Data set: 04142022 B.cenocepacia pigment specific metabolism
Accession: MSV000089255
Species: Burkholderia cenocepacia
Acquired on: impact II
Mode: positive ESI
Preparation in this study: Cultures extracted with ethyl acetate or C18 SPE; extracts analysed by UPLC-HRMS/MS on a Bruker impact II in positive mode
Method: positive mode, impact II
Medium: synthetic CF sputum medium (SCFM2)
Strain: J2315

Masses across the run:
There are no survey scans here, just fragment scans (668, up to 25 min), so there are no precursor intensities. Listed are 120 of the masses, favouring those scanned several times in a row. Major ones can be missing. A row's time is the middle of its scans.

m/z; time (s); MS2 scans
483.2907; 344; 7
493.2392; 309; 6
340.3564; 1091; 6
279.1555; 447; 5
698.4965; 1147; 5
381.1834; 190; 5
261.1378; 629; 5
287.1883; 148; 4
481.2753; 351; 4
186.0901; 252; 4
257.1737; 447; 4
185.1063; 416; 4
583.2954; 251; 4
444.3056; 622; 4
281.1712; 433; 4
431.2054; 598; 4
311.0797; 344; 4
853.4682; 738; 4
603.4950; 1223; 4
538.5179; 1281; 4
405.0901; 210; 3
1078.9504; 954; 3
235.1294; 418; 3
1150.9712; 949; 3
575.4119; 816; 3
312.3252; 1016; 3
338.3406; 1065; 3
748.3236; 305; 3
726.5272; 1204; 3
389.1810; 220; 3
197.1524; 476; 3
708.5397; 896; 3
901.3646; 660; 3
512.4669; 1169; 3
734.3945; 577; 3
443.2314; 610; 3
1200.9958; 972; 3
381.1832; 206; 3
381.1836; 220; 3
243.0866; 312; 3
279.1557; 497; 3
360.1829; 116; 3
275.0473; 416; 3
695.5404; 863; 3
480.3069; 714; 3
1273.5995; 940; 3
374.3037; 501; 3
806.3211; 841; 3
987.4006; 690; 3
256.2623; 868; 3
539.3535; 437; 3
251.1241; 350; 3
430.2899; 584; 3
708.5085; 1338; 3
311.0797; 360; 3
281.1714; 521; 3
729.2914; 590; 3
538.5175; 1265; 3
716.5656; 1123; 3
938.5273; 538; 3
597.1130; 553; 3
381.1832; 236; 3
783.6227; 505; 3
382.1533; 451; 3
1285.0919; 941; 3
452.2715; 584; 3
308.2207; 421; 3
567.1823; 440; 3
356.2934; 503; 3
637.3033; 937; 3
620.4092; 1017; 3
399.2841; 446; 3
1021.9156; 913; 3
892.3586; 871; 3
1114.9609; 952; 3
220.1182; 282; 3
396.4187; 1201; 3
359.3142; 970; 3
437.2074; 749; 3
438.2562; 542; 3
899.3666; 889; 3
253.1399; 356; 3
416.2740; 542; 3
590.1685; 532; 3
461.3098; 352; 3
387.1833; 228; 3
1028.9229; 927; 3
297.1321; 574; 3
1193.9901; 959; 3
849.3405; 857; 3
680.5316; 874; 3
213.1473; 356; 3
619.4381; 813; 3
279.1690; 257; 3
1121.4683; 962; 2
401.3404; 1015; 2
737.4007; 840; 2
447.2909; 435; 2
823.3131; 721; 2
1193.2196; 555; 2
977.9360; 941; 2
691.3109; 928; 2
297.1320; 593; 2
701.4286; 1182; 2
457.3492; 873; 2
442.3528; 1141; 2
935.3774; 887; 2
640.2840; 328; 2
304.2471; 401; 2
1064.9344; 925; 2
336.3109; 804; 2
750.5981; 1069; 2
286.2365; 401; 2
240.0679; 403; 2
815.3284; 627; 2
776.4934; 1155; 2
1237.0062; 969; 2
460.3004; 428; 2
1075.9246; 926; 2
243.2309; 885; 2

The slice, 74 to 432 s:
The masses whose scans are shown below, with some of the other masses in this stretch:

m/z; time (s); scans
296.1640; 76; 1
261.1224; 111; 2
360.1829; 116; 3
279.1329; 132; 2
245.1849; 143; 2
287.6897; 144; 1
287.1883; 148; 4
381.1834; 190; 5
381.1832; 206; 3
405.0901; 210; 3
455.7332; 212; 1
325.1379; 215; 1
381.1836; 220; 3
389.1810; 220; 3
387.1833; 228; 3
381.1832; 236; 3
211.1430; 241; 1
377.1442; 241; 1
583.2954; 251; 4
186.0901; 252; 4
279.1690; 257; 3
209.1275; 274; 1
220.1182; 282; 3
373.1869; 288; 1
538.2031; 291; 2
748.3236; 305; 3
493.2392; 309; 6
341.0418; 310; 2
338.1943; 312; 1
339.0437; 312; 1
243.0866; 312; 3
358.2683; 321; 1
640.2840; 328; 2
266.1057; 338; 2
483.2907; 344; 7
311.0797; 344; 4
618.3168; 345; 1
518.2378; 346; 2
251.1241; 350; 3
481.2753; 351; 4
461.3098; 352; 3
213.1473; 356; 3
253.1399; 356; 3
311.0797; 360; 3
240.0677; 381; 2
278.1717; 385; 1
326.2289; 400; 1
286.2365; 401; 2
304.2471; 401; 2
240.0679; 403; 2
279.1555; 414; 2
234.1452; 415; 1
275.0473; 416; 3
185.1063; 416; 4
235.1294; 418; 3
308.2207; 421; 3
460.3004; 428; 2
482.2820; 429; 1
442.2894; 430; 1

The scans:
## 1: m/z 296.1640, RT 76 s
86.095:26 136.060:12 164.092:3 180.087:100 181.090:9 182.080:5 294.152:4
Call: Low-mass fragments fit 136.060 C5H6N5+, 86.095 C5H12N+. Often a marker: 86.095 (leucine or isoleucine immonium); isomers are possible.

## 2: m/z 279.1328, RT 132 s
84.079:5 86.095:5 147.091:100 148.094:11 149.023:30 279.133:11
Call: [M+H]+ of C14H18N2O4; best candidate, uncertain: alpha-ribazole, Cc1cc2ncn(C3OC(CO)C(O)C3O)c2cc1C. Estimated probability 0.55.
Peak formulas, by exact mass:
- 86.095 C5H12N+ loss of C9H7NO4
- 147.091 C9H11N2+ loss of C5H8O4
- 149.023 C8H5O3+ loss of C6H14N2O
- 279.133 C14H19N2O4+ (precursor)
Structure candidates for C14H18N2O4 [M+H]+, most likely first:
- 55% alpha-ribazole, Cc1cc2ncn(C3OC(CO)C(O)C3O)c2cc1C
- 45% not listed

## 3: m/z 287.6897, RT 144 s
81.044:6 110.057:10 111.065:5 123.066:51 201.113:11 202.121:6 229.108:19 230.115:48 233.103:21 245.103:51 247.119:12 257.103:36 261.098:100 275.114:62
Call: Not annotated.

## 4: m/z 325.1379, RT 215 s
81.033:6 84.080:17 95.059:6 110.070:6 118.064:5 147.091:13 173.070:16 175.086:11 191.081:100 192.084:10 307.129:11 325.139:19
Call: The ion is C15H21N2O6+.

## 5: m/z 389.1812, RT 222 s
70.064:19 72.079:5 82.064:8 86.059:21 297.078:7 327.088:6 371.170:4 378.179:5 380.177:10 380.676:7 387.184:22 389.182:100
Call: Precursor loses H2O to 371.170. Low-mass fragments fit 86.059 C4H8NO+.

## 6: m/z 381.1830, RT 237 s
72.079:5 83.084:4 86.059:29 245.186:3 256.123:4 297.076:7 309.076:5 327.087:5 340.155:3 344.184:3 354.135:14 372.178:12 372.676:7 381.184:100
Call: Not annotated.

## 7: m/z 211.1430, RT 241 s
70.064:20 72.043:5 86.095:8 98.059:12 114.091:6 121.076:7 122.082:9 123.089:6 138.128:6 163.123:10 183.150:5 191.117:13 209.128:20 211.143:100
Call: Ion formula probably C11H19N2O2+. A better scan would help confirm this.

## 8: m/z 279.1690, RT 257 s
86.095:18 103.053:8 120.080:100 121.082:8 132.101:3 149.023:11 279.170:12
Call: [M+H]+ of C15H22N2O3; a weak lead is H-Phe-Leu-OH, CC(C)CC(NC(=O)C(N)Cc1ccccc1)C(=O)O or something close to it. Estimated probability 0.55. Class: Carboxylic acids and derivatives.
Peak formulas, by exact mass:
- 86.095 C5H12N+ loss of C10H11NO3
- 103.053 C8H7+ loss of C7H16N2O3
- 120.080 C8H10N+ loss of C7H13NO3
- 149.023 C8H5O3+ loss of C7H18N2
- 279.170 C15H23N2O3+ (precursor)

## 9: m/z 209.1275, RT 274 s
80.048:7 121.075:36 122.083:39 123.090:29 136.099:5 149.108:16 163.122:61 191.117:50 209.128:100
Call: Ion formula probably C11H17N2O2+. This spectrum alone may not be enough to confirm it. Estimated probability 0.69.
Peak formulas, by exact mass:
- 121.075 C7H9N2+ loss of C4H8O2
- 122.083 C7H10N2+•
- 123.090 C7H11N2+ loss of C4H6O2
- 163.122 C10H15N2+ loss of CH2O2
- 191.117 C11H15N2O+ loss of H2O
- 209.128 C11H17N2O2+ (precursor)

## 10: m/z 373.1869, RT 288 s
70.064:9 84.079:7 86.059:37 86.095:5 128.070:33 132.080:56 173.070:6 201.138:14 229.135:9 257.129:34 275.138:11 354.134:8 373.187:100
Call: Low-mass fragments fit 132.080 C9H10N+, 128.070 C6H10NO2+, 86.059 C4H8NO+.

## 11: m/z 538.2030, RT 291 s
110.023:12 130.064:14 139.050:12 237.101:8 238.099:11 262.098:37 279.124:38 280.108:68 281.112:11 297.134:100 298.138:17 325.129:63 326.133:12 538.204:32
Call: Low-mass fragments fit 139.050 C6H7N2O2+, 130.064 C9H8N+, 110.023 C5H4NO2+.

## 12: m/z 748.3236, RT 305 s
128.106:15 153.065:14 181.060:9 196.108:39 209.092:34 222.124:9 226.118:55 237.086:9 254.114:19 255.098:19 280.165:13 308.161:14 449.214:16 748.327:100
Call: Low-mass fragments fit 153.065 C7H9N2O2+, 128.106 C7H14NO+.

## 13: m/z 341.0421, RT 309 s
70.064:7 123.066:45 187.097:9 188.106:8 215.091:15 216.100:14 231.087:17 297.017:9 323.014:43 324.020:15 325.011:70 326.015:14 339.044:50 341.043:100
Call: Low-mass fragments fit 123.066 C5H7N4+.

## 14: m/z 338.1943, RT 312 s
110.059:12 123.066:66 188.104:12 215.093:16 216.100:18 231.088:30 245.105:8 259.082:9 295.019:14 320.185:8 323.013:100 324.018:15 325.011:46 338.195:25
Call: Low-mass fragments fit 123.066 C5H7N4+, 110.059 C6H8NO+.

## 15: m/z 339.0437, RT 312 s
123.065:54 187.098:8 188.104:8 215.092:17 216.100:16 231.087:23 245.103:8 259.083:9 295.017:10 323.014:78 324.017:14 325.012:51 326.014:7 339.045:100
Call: Low-mass fragments fit 123.065 C5H7N4+.

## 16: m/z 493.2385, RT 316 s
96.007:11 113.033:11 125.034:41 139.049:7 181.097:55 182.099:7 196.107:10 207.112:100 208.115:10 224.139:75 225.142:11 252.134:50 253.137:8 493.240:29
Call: Ion formula probably C22H33N6O7+. Estimated probability 0.54.
Peak formulas, by exact mass:
- 96.007 C4H2NO2+
- 113.033 C4H5N2O2+
- 125.034 C5H5N2O2+
- 139.049 C6H7N2O2+
- 181.097 C9H13N2O2+
- 196.107 C9H14N3O2+
- 224.139 C13H20O3+•
- 252.134 C14H20O4+•
- 493.240 C22H33N6O7+ (precursor)

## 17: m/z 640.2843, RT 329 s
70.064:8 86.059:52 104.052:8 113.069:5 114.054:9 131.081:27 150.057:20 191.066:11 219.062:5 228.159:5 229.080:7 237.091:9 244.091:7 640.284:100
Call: Low-mass fragments fit 131.081 C5H11N2O2+, 114.054 C5H8NO2+, 70.064 C4H8N+. Often a marker: 70.064 (proline immonium); isomers are possible.

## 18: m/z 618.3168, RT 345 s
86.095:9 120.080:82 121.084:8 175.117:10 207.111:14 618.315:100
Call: Low-mass fragments fit 120.080 C8H10N+, 86.095 C5H12N+. Often a marker: 120.080 (phenylalanine immonium); isomers are possible.

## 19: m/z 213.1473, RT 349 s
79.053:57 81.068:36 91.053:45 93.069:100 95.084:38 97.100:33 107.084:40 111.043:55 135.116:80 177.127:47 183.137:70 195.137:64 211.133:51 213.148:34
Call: Ion C12H21O3+, likely [M+H]+ of C12H20O3; structure open. Estimated probability 0.72.
Peak formulas, by exact mass:
- 79.053 C6H7+ loss of C6H14O3
- 81.068 C6H9+ loss of C6H12O3
- 91.053 C7H7+
- 93.069 C7H9+ loss of C5H12O3
- 95.084 C7H11+ loss of C5H10O3
- 97.100 C7H13+ loss of C5H8O3
- 107.084 C8H11+ loss of C4H10O3
- 111.043 C6H7O2+ loss of C6H14O
- 135.116 C10H15+ loss of C2H6O3
- 177.127 C12H17O+ loss of 2 H2O
- 183.137 C11H19O2+ loss of CH2O
- 195.137 C12H19O2+ loss of H2O
- 213.148 C12H21O3+ (precursor)

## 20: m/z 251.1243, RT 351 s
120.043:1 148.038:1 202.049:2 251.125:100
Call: Ion formula probably C12H20NaO4+. This ion alone may not settle the call.

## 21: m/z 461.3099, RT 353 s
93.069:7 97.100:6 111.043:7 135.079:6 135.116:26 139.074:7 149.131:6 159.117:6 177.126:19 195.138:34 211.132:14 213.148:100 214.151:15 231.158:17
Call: The ion is C24H45O8+.

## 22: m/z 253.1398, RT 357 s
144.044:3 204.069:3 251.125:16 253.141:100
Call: The ion is C12H22NaO4+. A better scan would help confirm this.

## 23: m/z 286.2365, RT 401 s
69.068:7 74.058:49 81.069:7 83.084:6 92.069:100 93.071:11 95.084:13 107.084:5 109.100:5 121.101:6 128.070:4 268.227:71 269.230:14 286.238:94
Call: Low-mass fragments fit 95.084 C7H11+, 92.069 C3H10NO2+, 81.069 C6H9+.

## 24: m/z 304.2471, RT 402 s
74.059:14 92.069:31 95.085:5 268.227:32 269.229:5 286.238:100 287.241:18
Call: Ion formula probably C16H34NO4+. This ion alone may not settle the call.

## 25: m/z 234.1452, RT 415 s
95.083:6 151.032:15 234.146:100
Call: The ion is C12H21NNaO2+. This ion alone may not settle the call.

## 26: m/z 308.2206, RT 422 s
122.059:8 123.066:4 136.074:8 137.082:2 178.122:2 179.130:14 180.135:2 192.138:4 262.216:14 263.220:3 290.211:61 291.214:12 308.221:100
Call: Ion formula probably C18H30NO3+. This spectrum alone may not be enough to confirm it.

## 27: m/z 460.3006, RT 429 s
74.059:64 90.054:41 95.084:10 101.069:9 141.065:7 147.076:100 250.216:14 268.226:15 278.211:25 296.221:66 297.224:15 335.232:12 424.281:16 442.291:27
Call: Ion C22H42N3O7+, likely [M+H]+ of C22H41N3O7; structure open. This ion alone may not settle the call. Estimated probability 0.82.
Peak formulas, by exact mass:
- 74.059 C3H8NO+
- 90.054 C3H8NO2+
- 95.084 C7H11+
- 101.069 C4H9N2O+
- 141.065 C6H9N2O2+
- 147.076 C5H11N2O3+
- 296.221 C20H28N2+•

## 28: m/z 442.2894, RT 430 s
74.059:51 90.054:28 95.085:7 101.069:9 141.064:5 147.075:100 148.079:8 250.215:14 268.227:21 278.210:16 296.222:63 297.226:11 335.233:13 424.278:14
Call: Comes out with scan 27, and together they fit one molecule, C22H41N3O7, as [M+H]+ there and [M+H-H2O]+ here. So this ion is probably C22H40N3O6+.
Peak formulas, by exact mass:
- 74.059 C3H8NO+
- 90.054 C3H8NO2+
- 95.085 C7H11+
- 141.064 C6H9N2O2+
- 147.075 C5H11N2O3+
- 250.215 C16H28NO+ loss of C6H12N2O5
- 278.210 C17H28NO2+ loss of C5H12N2O4
- 296.222 C20H28N2+•
- 424.278 C22H38N3O5+ loss of H2O

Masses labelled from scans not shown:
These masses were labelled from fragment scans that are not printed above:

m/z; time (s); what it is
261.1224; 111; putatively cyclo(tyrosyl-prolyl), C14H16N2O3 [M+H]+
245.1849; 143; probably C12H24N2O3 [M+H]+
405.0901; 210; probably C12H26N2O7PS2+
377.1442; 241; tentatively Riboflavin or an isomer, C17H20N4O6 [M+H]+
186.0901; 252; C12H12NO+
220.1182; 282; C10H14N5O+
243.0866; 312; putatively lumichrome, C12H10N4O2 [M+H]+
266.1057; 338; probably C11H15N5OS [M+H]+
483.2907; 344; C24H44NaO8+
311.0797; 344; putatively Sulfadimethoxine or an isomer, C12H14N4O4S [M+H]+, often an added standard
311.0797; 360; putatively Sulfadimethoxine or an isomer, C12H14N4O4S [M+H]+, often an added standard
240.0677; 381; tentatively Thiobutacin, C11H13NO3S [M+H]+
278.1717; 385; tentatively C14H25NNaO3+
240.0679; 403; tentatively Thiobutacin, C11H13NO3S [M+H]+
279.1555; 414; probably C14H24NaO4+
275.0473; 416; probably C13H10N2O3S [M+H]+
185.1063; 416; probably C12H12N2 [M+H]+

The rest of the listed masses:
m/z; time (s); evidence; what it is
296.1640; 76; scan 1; unknown
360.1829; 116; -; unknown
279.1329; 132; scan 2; tentatively alpha-ribazole, C14H18N2O4 [M+H]+
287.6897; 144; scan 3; unknown
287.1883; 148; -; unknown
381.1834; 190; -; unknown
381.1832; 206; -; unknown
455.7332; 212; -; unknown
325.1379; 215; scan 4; probably C15H21N2O6+
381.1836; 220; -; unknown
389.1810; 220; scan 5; unknown
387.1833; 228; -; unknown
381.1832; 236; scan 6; unknown
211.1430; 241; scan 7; tentatively C11H19N2O2+
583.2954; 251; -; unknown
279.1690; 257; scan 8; tentatively H-Phe-Leu-OH or an isomer, C15H22N2O3 [M+H]+
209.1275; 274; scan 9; tentatively C11H17N2O2+
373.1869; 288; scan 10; unknown
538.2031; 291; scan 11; unknown
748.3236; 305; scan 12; unknown
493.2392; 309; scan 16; tentatively C22H33N6O7+
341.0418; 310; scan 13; unknown
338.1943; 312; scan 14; unknown
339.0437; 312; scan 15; unknown
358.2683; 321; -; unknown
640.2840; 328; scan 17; unknown
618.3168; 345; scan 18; unknown
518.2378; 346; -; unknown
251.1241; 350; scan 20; tentatively C12H20NaO4+
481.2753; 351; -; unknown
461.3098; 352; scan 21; probably C24H45O8+
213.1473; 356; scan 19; probably C12H20O3 [M+H]+
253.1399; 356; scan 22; probably C12H22NaO4+
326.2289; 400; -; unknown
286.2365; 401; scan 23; unknown
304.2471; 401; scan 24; tentatively C16H34NO4+
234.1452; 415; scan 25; probably C12H21NNaO2+
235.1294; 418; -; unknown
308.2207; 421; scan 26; tentatively C18H30NO3+
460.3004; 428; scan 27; probably C22H41N3O7 [M+H]+
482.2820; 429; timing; probably [M+Na]+ of the molecule that gives 460.3004 (C22H41N3O7)
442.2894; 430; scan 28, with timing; probably [M+H-H2O]+ of the molecule that gives 460.3004 (C22H41N3O7)

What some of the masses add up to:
- At 428 s, 3 masses probably come from one molecule, C22H41N3O7: 460.3004 [M+H]+, 482.2820 [M+Na]+ and 442.2894 [M+H-H2O]+.